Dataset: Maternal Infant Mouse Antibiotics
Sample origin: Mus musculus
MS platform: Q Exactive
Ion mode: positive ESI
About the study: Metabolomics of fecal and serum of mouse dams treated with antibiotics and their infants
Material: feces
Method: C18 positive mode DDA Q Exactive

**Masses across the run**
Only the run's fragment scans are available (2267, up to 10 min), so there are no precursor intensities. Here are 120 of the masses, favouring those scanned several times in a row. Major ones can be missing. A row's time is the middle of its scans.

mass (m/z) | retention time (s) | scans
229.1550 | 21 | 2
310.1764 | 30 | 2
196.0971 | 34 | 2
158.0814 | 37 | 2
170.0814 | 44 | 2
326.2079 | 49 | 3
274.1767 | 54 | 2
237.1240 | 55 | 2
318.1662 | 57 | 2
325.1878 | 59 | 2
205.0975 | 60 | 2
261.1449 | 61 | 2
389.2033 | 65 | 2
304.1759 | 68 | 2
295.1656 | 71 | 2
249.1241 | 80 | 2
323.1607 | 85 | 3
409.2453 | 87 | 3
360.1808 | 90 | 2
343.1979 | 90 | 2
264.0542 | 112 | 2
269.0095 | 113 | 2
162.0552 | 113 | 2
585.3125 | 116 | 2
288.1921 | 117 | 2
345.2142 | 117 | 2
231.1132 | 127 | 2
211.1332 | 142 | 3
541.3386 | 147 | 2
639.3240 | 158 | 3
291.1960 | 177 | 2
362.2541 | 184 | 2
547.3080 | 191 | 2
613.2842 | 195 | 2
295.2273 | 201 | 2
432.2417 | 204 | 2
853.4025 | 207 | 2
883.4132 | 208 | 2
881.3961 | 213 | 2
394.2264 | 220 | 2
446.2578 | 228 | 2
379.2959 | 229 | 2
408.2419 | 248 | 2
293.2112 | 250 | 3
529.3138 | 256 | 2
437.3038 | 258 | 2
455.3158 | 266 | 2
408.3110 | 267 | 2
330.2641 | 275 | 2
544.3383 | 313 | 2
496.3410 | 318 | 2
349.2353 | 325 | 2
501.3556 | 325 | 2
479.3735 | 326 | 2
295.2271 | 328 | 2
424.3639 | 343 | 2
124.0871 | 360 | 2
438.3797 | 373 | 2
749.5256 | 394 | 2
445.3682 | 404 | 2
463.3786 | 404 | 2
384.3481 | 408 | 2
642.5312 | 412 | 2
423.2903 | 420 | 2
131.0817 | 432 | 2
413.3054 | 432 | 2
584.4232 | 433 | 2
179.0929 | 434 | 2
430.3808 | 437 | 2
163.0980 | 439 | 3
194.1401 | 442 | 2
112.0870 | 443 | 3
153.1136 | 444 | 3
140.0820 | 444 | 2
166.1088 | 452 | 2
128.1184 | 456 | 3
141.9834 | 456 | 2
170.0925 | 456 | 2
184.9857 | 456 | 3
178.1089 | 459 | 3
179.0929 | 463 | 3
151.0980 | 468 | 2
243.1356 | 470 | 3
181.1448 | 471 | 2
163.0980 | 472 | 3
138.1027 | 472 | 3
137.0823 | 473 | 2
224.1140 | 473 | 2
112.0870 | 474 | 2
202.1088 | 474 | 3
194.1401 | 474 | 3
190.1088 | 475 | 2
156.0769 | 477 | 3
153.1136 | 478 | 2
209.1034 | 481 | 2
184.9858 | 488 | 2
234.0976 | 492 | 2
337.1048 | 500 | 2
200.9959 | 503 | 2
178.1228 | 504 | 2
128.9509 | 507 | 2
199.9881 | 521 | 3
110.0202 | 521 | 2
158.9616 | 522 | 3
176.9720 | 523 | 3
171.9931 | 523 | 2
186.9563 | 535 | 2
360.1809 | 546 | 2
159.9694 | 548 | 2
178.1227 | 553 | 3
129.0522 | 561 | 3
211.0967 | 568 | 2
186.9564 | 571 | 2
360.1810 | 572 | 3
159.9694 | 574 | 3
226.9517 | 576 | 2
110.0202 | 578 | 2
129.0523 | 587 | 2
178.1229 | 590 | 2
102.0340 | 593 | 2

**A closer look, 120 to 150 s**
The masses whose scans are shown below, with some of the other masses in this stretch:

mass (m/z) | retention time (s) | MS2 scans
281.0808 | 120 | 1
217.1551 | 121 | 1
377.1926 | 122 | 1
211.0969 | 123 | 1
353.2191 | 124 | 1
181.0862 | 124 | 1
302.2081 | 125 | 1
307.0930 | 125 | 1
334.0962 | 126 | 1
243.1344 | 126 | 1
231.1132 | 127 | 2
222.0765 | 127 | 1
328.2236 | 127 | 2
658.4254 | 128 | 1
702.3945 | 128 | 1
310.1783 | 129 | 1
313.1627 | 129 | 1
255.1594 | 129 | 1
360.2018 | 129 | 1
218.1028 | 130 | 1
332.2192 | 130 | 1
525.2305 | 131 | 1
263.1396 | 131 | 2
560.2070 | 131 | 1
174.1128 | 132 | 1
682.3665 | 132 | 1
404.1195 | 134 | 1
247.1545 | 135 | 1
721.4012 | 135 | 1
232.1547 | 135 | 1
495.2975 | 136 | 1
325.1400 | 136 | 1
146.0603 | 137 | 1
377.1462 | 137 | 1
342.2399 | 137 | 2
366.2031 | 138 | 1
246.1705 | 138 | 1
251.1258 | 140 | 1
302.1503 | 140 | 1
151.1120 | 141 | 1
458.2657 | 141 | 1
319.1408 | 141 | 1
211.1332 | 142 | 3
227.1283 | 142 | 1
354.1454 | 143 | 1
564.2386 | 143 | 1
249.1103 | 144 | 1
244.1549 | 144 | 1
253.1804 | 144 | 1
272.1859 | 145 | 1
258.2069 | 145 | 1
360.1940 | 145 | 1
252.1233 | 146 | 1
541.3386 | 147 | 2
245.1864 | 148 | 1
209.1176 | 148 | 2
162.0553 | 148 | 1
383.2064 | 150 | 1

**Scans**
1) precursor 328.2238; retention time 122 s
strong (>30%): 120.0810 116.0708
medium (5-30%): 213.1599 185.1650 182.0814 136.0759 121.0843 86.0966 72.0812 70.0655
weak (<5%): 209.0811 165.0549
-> C16H30N3O4+; most likely C16H29N3O4 as [M+H]+. No structure assigned. Estimated probability 1.00. Class: Carboxylic acids and derivatives.
Peaks:
  m/z 70.0655 C4H8N+
  m/z 72.0812 C4H10N+
  m/z 86.0966 C5H12N+
  m/z 116.0708 C5H10NO2+
  m/z 120.0810 C8H10N+
  m/z 136.0759 C8H10NO+
  m/z 165.0549 C9H9O3+
  m/z 182.0814 C9H12NO3+
  m/z 185.1650 C10H21N2O+
  m/z 213.1599 C11H21N2O2+
Chance of each structure for C16H29N3O4 [M+H]+:
  Val-Ile-Pro, CCC(C)C(NC(=O)C(N)C(C)C)C(=O)N1CCCC1C(=O)O 15%
  Val-Leu-Pro, CC(C)CC(NC(=O)C(N)C(C)C)C(=O)N1CCCC1C(=O)O 14%
  Leu-Val-Pro, CC(C)CC(N)C(=O)NC(C(=O)N1CCCC1C(=O)O)C(C)C 8%
  Ile-Val-Pro, CCC(C)C(N)C(=O)NC(C(=O)N1CCCC1C(=O)O)C(C)C 5%
  other 58%

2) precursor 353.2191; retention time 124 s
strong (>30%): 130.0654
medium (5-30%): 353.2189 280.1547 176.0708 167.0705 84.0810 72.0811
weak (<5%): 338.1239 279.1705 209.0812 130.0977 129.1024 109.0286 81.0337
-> Ranked ion formulas (unconfirmed): C17H29N4O4+, score 0.87. If right, neutral C17H28N4O4, [M+H]+. If C17H29N4O4+: fragment formulas: 280.1547 C15H22NO4+, 176.0708 C10H10NO2+, 167.0705 C9H11O3+, 130.0977 C5H12N3O+, 130.0654 C9H8N+, 84.0810 C5H10N+, 72.0811 C4H10N+.

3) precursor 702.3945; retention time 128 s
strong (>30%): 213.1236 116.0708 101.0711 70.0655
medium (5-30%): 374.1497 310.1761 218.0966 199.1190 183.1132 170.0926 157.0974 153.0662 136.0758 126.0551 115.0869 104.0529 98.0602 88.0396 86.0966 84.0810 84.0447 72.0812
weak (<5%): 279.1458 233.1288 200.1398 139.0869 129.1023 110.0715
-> Fragments with one fitting formula: 170.0926 C7H12N3O2+, 157.0974 C7H13N2O2+, 153.0662 C7H9N2O2+, 136.0758 C8H10NO+, 126.0551 C6H8NO2+, 116.0708 C5H10NO2+, 115.0869 C5H11N2O+, 101.0711 C4H9N2O+, 98.0602 C5H8NO+, 88.0396 C3H6NO2+, 86.0966 C5H12N+, 84.0810 C5H10N+, 84.0447 C4H6NO+, 72.0812 C4H10N+, 70.0655 C4H8N+. Often a marker: 136.0758 (tyrosine immonium), 86.0966 (leucine or isoleucine immonium), 84.0447 (glutamate or glutamine fragment); isomers are possible.

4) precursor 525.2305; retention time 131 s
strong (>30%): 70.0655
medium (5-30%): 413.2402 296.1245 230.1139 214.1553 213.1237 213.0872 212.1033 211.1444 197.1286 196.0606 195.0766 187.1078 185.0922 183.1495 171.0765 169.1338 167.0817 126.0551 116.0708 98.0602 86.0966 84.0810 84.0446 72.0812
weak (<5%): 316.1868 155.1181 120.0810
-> Ion formula probably C25H34N4NaO7+. Another ion of the same compound would help confirm this. Estimated probability 0.71.
Peaks:
  m/z 70.0655 C4H8N+
  m/z 72.0812 C4H10N+
  m/z 84.0446 C4H6NO+
  m/z 84.0810 C5H10N+
  m/z 86.0966 C5H12N+
  m/z 98.0602 C5H8NO+
  m/z 116.0708 C5H10NO2+
  m/z 120.0810 C8H10N+
  m/z 126.0551 C6H8NO2+
  m/z 155.1181 C8H15N2O+
  m/z 167.0817 C8H11N2O2+
  m/z 169.1338 C9H17N2O+
  m/z 171.0765 C7H11N2O3+
  m/z 183.1495 C10H19N2O+
  m/z 185.0922 C8H13N2O3+
  m/z 187.1078 C8H15N2O3+
  m/z 195.0766 C9H11N2O3+
  m/z 196.0606 C9H10NO4+
  m/z 197.1286 C10H17N2O2+
  m/z 211.1444 C11H19N2O2+
  m/z 212.1033 C9H14N3O3+
  m/z 213.0872 C9H13N2O4+
  m/z 213.1237 C10H17N2O3+
  m/z 214.1553 C10H20N3O2+
  m/z 230.1139 C9H16N3O4+
  m/z 296.1245 C13H18N3O5+
  m/z 316.1868 C14H26N3O5+

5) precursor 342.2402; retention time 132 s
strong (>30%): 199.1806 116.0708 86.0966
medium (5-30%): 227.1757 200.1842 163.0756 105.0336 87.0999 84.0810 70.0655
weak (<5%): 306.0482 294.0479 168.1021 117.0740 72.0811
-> [M+H]+ of C17H31N3O4; a weak lead is Ile-Ile-Pro, CCC(C)C(N)C(=O)NC(C(=O)N1CCCC1C(=O)O)C(C)CC or something close to it. Estimated probability 0.52. Class: Carboxylic acids and derivatives.
Peaks:
  m/z 70.0655 C4H8N+
  m/z 84.0810 C5H10N+
  m/z 86.0966 C5H12N+
  m/z 105.0336 C7H5O+
  m/z 116.0708 C5H10NO2+
  m/z 163.0756 C10H11O2+
  m/z 168.1021 C9H14NO2+
  m/z 199.1806 C11H23N2O+
  m/z 227.1757 C12H23N2O2+
Chance of each structure for C17H31N3O4 [M+H]+:
  Ile-Ile-Pro, CCC(C)C(N)C(=O)NC(C(=O)N1CCCC1C(=O)O)C(C)CC 25%
  Ile-Leu-Pro, CCC(C)C(N)C(=O)NC(CC(C)C)C(=O)N1CCCC1C(=O)O 8%
  Leu-Ile-Pro, CCC(C)C(NC(=O)C(N)CC(C)C)C(=O)N1CCCC1C(=O)O 5%
  Leu-Leu-Pro, CC(C)CC(N)C(=O)NC(CC(C)C)C(=O)N1CCCC1C(=O)O 5%
  other 57%

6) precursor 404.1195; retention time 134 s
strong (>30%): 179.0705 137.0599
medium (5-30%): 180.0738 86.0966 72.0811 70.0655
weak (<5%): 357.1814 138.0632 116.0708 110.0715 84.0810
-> Fragments with one fitting formula: 137.0599 C8H9O2+, 86.0966 C5H12N+, 72.0811 C4H10N+, 70.0655 C4H8N+.

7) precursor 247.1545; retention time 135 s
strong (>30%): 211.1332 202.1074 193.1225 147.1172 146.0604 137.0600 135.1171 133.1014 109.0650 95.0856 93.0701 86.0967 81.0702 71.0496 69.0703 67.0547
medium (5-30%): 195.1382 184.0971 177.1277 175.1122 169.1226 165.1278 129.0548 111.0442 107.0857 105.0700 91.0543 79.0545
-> Precursor loses 2 H2O to 211.1332, 3 H2O to 193.1225. Fragments with one fitting formula: 169.1226 C10H17O2+, 129.0548 C6H9O3+, 95.0856 C7H11+, 86.0967 C5H12N+, 81.0702 C6H9+, 71.0496 C4H7O+, 69.0703 C5H9+, 67.0547 C5H7+. Often a marker: 86.0967 (leucine or isoleucine immonium); isomers are possible.

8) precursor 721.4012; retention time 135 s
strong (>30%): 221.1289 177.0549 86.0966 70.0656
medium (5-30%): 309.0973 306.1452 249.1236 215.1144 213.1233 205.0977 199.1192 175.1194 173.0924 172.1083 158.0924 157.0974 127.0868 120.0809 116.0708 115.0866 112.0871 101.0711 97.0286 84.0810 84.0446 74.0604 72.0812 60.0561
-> Fragments with one fitting formula: 173.0924 C7H13N2O3+, 172.1083 C7H14N3O2+, 158.0924 C6H12N3O2+, 157.0974 C7H13N2O2+, 127.0868 C6H11N2O+, 120.0809 C8H10N+, 116.0708 C5H10NO2+, 115.0866 C5H11N2O+, 112.0871 C5H10N3+, 101.0711 C4H9N2O+, 97.0286 C5H5O2+, 86.0966 C5H12N+, 84.0810 C5H10N+, 84.0446 C4H6NO+, 74.0604 C3H8NO+, 72.0812 C4H10N+, 70.0656 C4H8N+. Often a marker: 120.0809 (phenylalanine immonium), 86.0966 (leucine or isoleucine immonium), 70.0656 (proline immonium); isomers are possible.

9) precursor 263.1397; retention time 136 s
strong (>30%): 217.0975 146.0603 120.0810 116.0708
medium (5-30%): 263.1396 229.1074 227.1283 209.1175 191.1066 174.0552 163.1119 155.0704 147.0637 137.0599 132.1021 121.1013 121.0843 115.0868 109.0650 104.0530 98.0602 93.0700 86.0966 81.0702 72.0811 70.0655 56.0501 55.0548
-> C14H19N2O3+; most likely C14H18N2O3 as [M+H]+. No structure assigned. This scan alone may not settle the call. Estimated probability 0.70.
Peaks:
  m/z 55.0548 C4H7+
  m/z 56.0501 C3H6N+
  m/z 70.0655 C4H8N+
  m/z 72.0811 C4H10N+
  m/z 81.0702 C6H9+
  m/z 86.0966 C5H12N+
  m/z 93.0700 C7H9+
  m/z 98.0602 C5H8NO+
  m/z 109.0650 C7H9O+
  m/z 115.0868 C5H11N2O+
  m/z 116.0708 C5H10NO2+
  m/z 120.0810 C8H10N+
  m/z 132.1021 C6H14NO2+
  m/z 137.0599 C8H9O2+
  m/z 146.0603 C9H8NO+
  m/z 155.0704 C8H11O3+
  m/z 163.1119 C11H15O+
  m/z 174.0552 C10H8NO2+
  m/z 191.1066 C12H15O2+
  m/z 209.1175 C12H17O3+
  m/z 217.0975 C12H13N2O2+
  m/z 263.1396 precursor

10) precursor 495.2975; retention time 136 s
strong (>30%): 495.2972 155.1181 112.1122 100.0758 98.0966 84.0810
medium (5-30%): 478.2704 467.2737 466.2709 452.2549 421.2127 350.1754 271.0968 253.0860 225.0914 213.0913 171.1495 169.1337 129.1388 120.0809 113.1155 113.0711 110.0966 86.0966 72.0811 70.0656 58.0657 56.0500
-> C28H39N4O4+; most likely C28H38N4O4 as [M+H]+. No structure assigned. Estimated probability 0.95.
Peaks:
  m/z 56.0500 C3H6N+
  m/z 58.0657 C3H8N+
  m/z 70.0656 C4H8N+
  m/z 72.0811 C4H10N+
  m/z 84.0810 C5H10N+
  m/z 86.0966 C5H12N+
  m/z 98.0966 C6H12N+
  m/z 100.0758 C5H10NO+
  m/z 110.0966 C7H12N+
  m/z 112.1122 C7H14N+
  m/z 113.0711 C5H9N2O+
  m/z 120.0809 C8H10N+
  m/z 129.1388 C7H17N2+
  m/z 155.1181 C8H15N2O+
  m/z 169.1337 C9H17N2O+
  m/z 171.1495 C9H19N2O+
  m/z 213.0913 C14H13O2+
  m/z 225.0914 C15H13O2+
  m/z 253.0860 C16H13O3+
  m/z 271.0968 C16H15O4+
  m/z 350.1754 C22H24NO3+
  m/z 421.2127 C25H29N2O4+
  m/z 452.2549 C26H34N3O4+
  m/z 466.2709 C27H36N3O4+
  m/z 478.2704 C28H36N3O4+
  m/z 495.2972 precursor
Chance of each structure for C28H38N4O4 [M+H]+:
  O=C1CC2NCCCNCCCCN(CCCN1)C(=O)CCc1ccc(O)c(c1)Oc1ccc2cc1 (in silico) 17%
  O=C1CC2NCCCNCCCCN(CCCN1)C(=O)C(Cc1ccc(O)cc1)c1cc2ccc1O (in silico) 3%
  other 80%

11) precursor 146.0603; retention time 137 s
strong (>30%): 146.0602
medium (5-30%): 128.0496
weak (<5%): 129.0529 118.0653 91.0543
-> Ion formula C9H8NO+; adduct and structure open. Estimated probability 1.00. Class: Isoquinolines and derivatives.
Peaks:
  m/z 91.0543 C7H7+
  m/z 118.0653 C8H8N+
  m/z 128.0496 C9H6N+
  m/z 146.0602 precursor

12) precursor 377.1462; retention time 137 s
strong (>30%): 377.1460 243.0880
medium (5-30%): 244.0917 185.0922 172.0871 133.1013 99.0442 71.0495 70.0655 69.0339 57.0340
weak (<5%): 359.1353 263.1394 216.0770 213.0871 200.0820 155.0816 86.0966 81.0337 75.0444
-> C17H20N4O6, [M+H]+: Riboflavin or an isomer (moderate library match). Cc1cc2nc3c(=O)[nH]c(=O)nc-3n(CC(O)C(O)C(O)CO)c2cc1C. (Organoheterocyclic compounds > Pteridines and derivatives).
Peaks:
  m/z 57.0340 C3H5O+
  m/z 69.0339 C4H5O+
  m/z 71.0495 C4H7O+
  m/z 75.0444 C3H7O2+
  m/z 81.0337 C5H5O+
  m/z 99.0442 C5H7O2+
  m/z 172.0871 C10H10N3+
  m/z 200.0820 C11H10N3O+
  m/z 216.0770 C11H10N3O2+
  m/z 243.0880 C12H11N4O2+
  m/z 359.1353 C17H19N4O5+
  m/z 377.1460 precursor

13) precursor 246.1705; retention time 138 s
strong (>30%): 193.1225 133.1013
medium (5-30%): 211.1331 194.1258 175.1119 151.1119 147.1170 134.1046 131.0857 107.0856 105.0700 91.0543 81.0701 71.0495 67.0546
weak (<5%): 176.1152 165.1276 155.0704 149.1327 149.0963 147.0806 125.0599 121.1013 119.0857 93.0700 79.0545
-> Ion formula C12H24NO4+; adduct and structure open. Estimated probability 1.00.
Peaks:
  m/z 67.0546 C5H7+
  m/z 71.0495 C4H7O+
  m/z 81.0701 C6H9+
  m/z 91.0543 C7H7+
  m/z 93.0700 C7H9+
  m/z 105.0700 C8H9+
  m/z 107.0856 C8H11+
  m/z 119.0857 C9H11+
  m/z 131.0857 C10H11+
  m/z 147.1170 C11H15+
  m/z 149.0963 C10H13O+
  m/z 151.1119 C10H15O+
  m/z 175.1119 C12H15O+
  m/z 193.1225 C12H17O2+
  m/z 211.1331 C12H19O3+

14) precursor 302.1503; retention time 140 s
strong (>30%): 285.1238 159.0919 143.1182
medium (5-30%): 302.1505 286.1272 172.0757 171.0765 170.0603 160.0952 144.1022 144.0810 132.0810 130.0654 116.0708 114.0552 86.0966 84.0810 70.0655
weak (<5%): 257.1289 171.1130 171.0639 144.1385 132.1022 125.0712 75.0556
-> Level 3: C16H19N3O3 | [M+H]+ | trp-pro or isomer | NC(Cc1c[nH]c2ccccc12)C(=O)N1CCCC1C(=O)O. Class: Organic acids and derivatives > Carboxylic acids and derivatives.
Peaks:
  m/z 132.0810 C9H10N+
  m/z 144.0810 C10H10N+
  m/z 159.0919 C10H11N2+
  m/z 170.0603 C11H8NO+
  m/z 257.1289 C15H17N2O2+
  m/z 285.1238 C16H17N2O3+
  m/z 302.1505 precursor

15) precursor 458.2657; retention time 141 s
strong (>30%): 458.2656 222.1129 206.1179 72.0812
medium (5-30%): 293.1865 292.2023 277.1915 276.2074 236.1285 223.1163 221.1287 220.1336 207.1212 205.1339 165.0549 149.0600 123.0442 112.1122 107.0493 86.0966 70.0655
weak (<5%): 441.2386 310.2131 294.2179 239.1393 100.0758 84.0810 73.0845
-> C25H36N3O5+; most likely C25H35N3O5 as [M+H]+. No structure assigned. Estimated probability 0.99.
Peaks:
  m/z 70.0655 C4H8N+
  m/z 72.0812 C4H10N+
  m/z 86.0966 C5H12N+
  m/z 107.0493 C7H7O+
  m/z 112.1122 C7H14N+
  m/z 123.0442 C7H7O2+
  m/z 149.0600 C9H9O2+
  m/z 165.0549 C9H9O3+
  m/z 205.1339 C12H17N2O+
  m/z 206.1179 C12H16NO2+
  m/z 220.1336 C13H18NO2+
  m/z 221.1287 C12H17N2O2+
  m/z 222.1129 C12H16NO3+
  m/z 236.1285 C13H18NO3+
  m/z 276.2074 C16H26N3O+
  m/z 277.1915 C16H25N2O2+
  m/z 292.2023 C16H26N3O2+
  m/z 293.1865 C16H25N2O3+
  m/z 294.2179 C16H28N3O2+
  m/z 441.2386 C25H33N2O5+
  m/z 458.2656 precursor
Chance of each structure for C25H35N3O5 [M+H]+:
  NCCCCN(CCCNC(=O)CCc1ccc(O)cc1)C(=O)CCc1ccc(O)c(O)c1 (in silico) 10%
  NCCCCN(CCCNC(=O)CCc1ccc(O)c(O)c1)C(=O)CCc1ccc(O)cc1 (in silico) 6%
  other 84%

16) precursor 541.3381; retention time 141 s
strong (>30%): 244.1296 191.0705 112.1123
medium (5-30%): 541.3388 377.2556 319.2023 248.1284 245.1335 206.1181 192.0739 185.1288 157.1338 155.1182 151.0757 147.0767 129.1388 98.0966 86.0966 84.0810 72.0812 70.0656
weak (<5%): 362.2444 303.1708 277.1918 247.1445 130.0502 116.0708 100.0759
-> C30H45N4O5+; most likely C30H44N4O5 as [M+H]+. No structure assigned. Estimated probability 0.86.
Peaks:
  m/z 70.0656 C4H8N+
  m/z 72.0812 C4H10N+
  m/z 84.0810 C5H10N+
  m/z 86.0966 C5H12N+
  m/z 98.0966 C6H12N+
  m/z 112.1123 C7H14N+
  m/z 129.1388 C7H17N2+
  m/z 130.0502 C5H8NO3+
  m/z 147.0767 C5H11N2O3+
  m/z 151.0757 C9H11O2+
  m/z 155.1182 C8H15N2O+
  m/z 157.1338 C8H17N2O+
  m/z 185.1288 C9H17N2O2+
  m/z 191.0705 C11H11O3+
  m/z 206.1181 C12H16NO2+
  m/z 244.1296 C10H18N3O4+
  m/z 247.1445 C14H19N2O2+
  m/z 248.1284 C14H18NO3+
  m/z 303.1708 C17H23N2O3+
  m/z 319.2023 C18H27N2O3+
  m/z 362.2444 C20H32N3O3+
  m/z 377.2556 C20H33N4O3+
  m/z 541.3388 precursor

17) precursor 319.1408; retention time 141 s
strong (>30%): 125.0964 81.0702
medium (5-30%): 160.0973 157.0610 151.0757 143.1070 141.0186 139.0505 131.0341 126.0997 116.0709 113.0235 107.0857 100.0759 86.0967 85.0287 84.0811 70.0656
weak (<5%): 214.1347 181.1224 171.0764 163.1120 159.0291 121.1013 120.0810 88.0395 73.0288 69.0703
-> Fragments with one fitting formula: 160.0973 C7H14NO3+, 157.0610 C6H9N2O3+, 151.0757 C9H11O2+, 143.1070 C8H15O2+, 141.0186 C6H5O4+, 139.0505 C6H7N2O2+, 131.0341 C5H7O4+, 125.0964 C8H13O+, 116.0709 C5H10NO2+, 113.0235 C5H5O3+, 107.0857 C8H11+, 100.0759 C5H10NO+, 86.0967 C5H12N+, 85.0287 C4H5O2+, 84.0811 C5H10N+, 81.0702 C6H9+, 70.0656 C4H8N+. Ranked ion formulas (unconfirmed): C15H19N4O4+, score 0.21.

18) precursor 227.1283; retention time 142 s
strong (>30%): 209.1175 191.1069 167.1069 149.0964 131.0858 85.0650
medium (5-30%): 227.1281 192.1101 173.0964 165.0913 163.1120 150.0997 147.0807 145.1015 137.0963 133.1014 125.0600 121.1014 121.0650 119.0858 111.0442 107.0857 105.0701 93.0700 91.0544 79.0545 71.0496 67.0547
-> [M+H]+ of C12H18O4. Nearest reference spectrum 12-hydroxyjasmonic acid, O=C(O)CC1CCC(=O)C1CC=CCCO; the fit is partial, so an isomer is as likely.
Peaks:
  m/z 67.0547 C5H7+
  m/z 71.0496 C4H7O+
  m/z 79.0545 C6H7+
  m/z 85.0650 C5H9O+
  m/z 93.0700 C7H9+
  m/z 105.0701 C8H9+
  m/z 111.0442 C6H7O2+
  m/z 119.0858 C9H11+
  m/z 125.0600 C7H9O2+
  m/z 131.0858 C10H11+
  m/z 137.0963 C9H13O+
  m/z 145.1015 C11H13+
  m/z 147.0807 C10H11O+
  m/z 149.0964 C10H13O+
  m/z 163.1120 C11H15O+
  m/z 165.0913 C10H13O2+
  m/z 167.1069 C10H15O2+
  m/z 173.0964 C12H13O+
  m/z 191.1069 C12H15O2+
  m/z 209.1175 C12H17O3+
  m/z 227.1281 precursor

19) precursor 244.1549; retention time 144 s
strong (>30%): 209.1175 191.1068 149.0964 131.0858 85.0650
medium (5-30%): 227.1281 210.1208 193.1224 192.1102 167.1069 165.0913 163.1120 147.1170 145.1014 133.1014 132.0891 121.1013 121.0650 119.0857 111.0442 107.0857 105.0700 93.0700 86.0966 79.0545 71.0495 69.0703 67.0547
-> Elutes with scan 18, and together they fit one molecule, C12H18O4, as [M+H]+ there and [M+NH4]+ here. The ion is then C12H22NO4+.
Peaks:
  m/z 67.0547 C5H7+
  m/z 69.0703 C5H9+
  m/z 71.0495 C4H7O+
  m/z 79.0545 C6H7+
  m/z 85.0650 C5H9O+
  m/z 93.0700 C7H9+
  m/z 105.0700 C8H9+
  m/z 107.0857 C8H11+
  m/z 111.0442 C6H7O2+
  m/z 119.0857 C9H11+
  m/z 121.0650 C8H9O+
  m/z 131.0858 C10H11+
  m/z 145.1014 C11H13+
  m/z 147.1170 C11H15+
  m/z 149.0964 C10H13O+
  m/z 163.1120 C11H15O+
  m/z 165.0913 C10H13O2+
  m/z 167.1069 C10H15O2+
  m/z 191.1068 C12H15O2+
  m/z 209.1175 C12H17O3+
  m/z 227.1281 C12H19O4+

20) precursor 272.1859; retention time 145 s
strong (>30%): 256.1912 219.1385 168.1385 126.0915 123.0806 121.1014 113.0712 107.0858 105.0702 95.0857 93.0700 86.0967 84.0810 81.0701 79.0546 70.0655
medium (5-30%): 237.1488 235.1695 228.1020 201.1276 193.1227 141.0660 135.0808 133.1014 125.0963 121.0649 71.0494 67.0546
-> Ion formula C14H26NO4+; adduct and structure open. Estimated probability 0.99.
Peaks:
  m/z 67.0546 C5H7+
  m/z 71.0494 C4H7O+
  m/z 79.0546 C6H7+
  m/z 81.0701 C6H9+
  m/z 93.0700 C7H9+
  m/z 95.0857 C7H11+
  m/z 105.0702 C8H9+
  m/z 107.0858 C8H11+
  m/z 121.0649 C8H9O+
  m/z 123.0806 C8H11O+
  m/z 125.0963 C8H13O+
  m/z 135.0808 C9H11O+
  m/z 168.1385 C10H18NO+
  m/z 193.1227 C12H17O2+
  m/z 201.1276 C14H17O+
  m/z 219.1385 C14H19O2+
  m/z 237.1488 C14H21O3+

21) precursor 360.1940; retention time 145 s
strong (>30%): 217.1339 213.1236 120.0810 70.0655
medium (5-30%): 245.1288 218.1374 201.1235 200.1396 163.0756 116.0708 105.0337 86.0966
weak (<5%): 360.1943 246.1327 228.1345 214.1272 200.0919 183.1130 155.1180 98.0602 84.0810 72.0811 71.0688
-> Fragments with one fitting formula: 120.0810 C8H10N+, 116.0708 C5H10NO2+, 86.0966 C5H12N+, 70.0655 C4H8N+. Often a marker: 120.0810 (phenylalanine immonium), 86.0966 (leucine or isoleucine immonium), 70.0655 (proline immonium); isomers are possible.

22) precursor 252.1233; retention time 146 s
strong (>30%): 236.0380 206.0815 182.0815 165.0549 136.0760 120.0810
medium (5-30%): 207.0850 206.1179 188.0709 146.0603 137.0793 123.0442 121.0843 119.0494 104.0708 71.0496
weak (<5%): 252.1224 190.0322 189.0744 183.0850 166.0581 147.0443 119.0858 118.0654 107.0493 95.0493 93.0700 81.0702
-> [M+H]+ of C13H17NO4; probably Tyr-C4:0, CCCC(=O)NC(Cc1ccc(O)cc1)C(=O)O or a near isomer. Estimated probability 0.79. Class: Carboxylic acids and derivatives.
Peaks:
  m/z 71.0496 C4H7O+
  m/z 95.0493 C6H7O+
  m/z 104.0708 C4H10NO2+
  m/z 107.0493 C7H7O+
  m/z 118.0654 C8H8N+
  m/z 119.0494 C8H7O+
  m/z 120.0810 C8H10N+
  m/z 123.0442 C7H7O2+
  m/z 136.0760 C8H10NO+
  m/z 146.0603 C9H8NO+
  m/z 147.0443 C9H7O2+
  m/z 165.0549 C9H9O3+
  m/z 182.0815 C9H12NO3+
  m/z 188.0709 C11H10NO2+
  m/z 206.0815 C11H12NO3+
  m/z 206.1179 C12H16NO2+
  m/z 252.1224 precursor
Chance of each structure for C13H17NO4 [M+H]+:
  Tyr-C4:0, CCCC(=O)NC(Cc1ccc(O)cc1)C(=O)O 46%
  CC(C)C(=O)NC(Cc1ccc(O)cc1)C(=O)O 3%
  other 51%

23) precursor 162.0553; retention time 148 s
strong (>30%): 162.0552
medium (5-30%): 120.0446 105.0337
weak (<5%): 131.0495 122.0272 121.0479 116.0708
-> Ion formula C9H8NO2+; adduct and structure open. Estimated probability 0.99.
Peaks:
  m/z 105.0337 C7H5O+
  m/z 120.0446 C7H6NO+
  m/z 162.0552 precursor
Chance of each structure:
  2,4-Quinolinediol, Oc1cc(O)c2ccccc2n1 as [M+H]+ 6%
  1-(4-isocyanatophenyl)ethanone, CC(=O)c1ccc(N=C=O)cc1 as [M+H]+ 4%
  N-Acetylanthranilic acid, CC(=O)Nc1ccccc1C(=O)O as [M+H-H2O]+ 3%
  other 87%

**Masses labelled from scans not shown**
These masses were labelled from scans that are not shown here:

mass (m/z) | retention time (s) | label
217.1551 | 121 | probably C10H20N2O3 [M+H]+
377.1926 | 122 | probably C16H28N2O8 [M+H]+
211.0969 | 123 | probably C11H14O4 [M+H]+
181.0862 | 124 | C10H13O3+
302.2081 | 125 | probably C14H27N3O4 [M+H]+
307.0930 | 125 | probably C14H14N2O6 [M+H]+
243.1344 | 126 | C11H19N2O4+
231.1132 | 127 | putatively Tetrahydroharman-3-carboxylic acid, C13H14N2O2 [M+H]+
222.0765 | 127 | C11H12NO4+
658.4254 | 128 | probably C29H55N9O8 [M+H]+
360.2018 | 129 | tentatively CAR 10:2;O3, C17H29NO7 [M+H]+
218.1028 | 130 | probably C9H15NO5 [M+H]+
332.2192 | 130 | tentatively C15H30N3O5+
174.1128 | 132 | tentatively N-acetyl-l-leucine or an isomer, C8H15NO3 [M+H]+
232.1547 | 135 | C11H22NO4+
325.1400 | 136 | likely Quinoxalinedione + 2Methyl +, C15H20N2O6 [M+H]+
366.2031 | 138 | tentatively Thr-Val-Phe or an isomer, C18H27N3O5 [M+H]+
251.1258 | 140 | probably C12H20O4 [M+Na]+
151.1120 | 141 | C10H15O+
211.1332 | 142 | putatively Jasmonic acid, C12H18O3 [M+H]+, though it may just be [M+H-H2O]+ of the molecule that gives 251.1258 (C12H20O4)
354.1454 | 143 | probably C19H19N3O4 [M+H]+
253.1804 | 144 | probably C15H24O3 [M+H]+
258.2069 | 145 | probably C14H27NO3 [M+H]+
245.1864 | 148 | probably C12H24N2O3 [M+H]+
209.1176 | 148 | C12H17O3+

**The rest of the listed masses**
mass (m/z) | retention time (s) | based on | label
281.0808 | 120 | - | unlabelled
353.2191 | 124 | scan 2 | unlabelled
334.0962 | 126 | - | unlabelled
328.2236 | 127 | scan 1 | probably C16H29N3O4 [M+H]+
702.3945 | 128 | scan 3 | unlabelled
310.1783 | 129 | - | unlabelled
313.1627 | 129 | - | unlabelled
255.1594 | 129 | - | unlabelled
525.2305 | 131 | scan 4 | tentatively C25H34N4NaO7+
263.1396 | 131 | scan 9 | probably C14H18N2O3 [M+H]+
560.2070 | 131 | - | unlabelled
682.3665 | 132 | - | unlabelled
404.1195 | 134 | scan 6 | unlabelled
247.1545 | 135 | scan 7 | unlabelled
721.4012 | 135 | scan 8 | unlabelled
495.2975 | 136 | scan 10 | probably C28H38N4O4 [M+H]+
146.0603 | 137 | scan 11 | C9H8NO+
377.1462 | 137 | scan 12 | tentatively Riboflavin or an isomer, C17H20N4O6 [M+H]+
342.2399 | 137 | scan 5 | tentatively Ile-Ile-Pro or an isomer, C17H31N3O4 [M+H]+
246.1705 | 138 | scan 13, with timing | probably [M+NH4]+ of the molecule that gives 251.1258 (C12H20O4)
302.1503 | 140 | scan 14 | tentatively trp-pro or an isomer, C16H19N3O3 [M+H]+
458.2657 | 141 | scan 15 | probably C25H35N3O5 [M+H]+
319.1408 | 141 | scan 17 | unlabelled
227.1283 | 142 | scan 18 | tentatively 12-hydroxyjasmonic acid or an isomer, C12H18O4 [M+H]+
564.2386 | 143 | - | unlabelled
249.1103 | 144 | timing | probably [M+Na]+ of the molecule that gives 227.1283 (tentatively 12-hydroxyjasmonic acid or an isomer)
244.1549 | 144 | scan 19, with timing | probably [M+NH4]+ of the molecule that gives 227.1283 (tentatively 12-hydroxyjasmonic acid or an isomer)
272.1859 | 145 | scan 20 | C14H26NO4+
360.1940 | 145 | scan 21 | unlabelled
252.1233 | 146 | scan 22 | likely Tyr-C4:0 or an isomer, C13H17NO4 [M+H]+
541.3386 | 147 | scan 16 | probably C30H44N4O5 [M+H]+
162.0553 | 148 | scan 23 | C9H8NO2+
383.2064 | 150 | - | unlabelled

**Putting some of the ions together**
- At 140 s, 2 masses probably come from one molecule, C12H20O4: 251.1258 [M+Na]+ and 246.1705 [M+NH4]+.
- At 142 s, 3 masses probably come from one molecule, tentatively 12-hydroxyjasmonic acid or an isomer (C12H18O4): 227.1283 [M+H]+, 249.1103 [M+Na]+ and 244.1549 [M+NH4]+.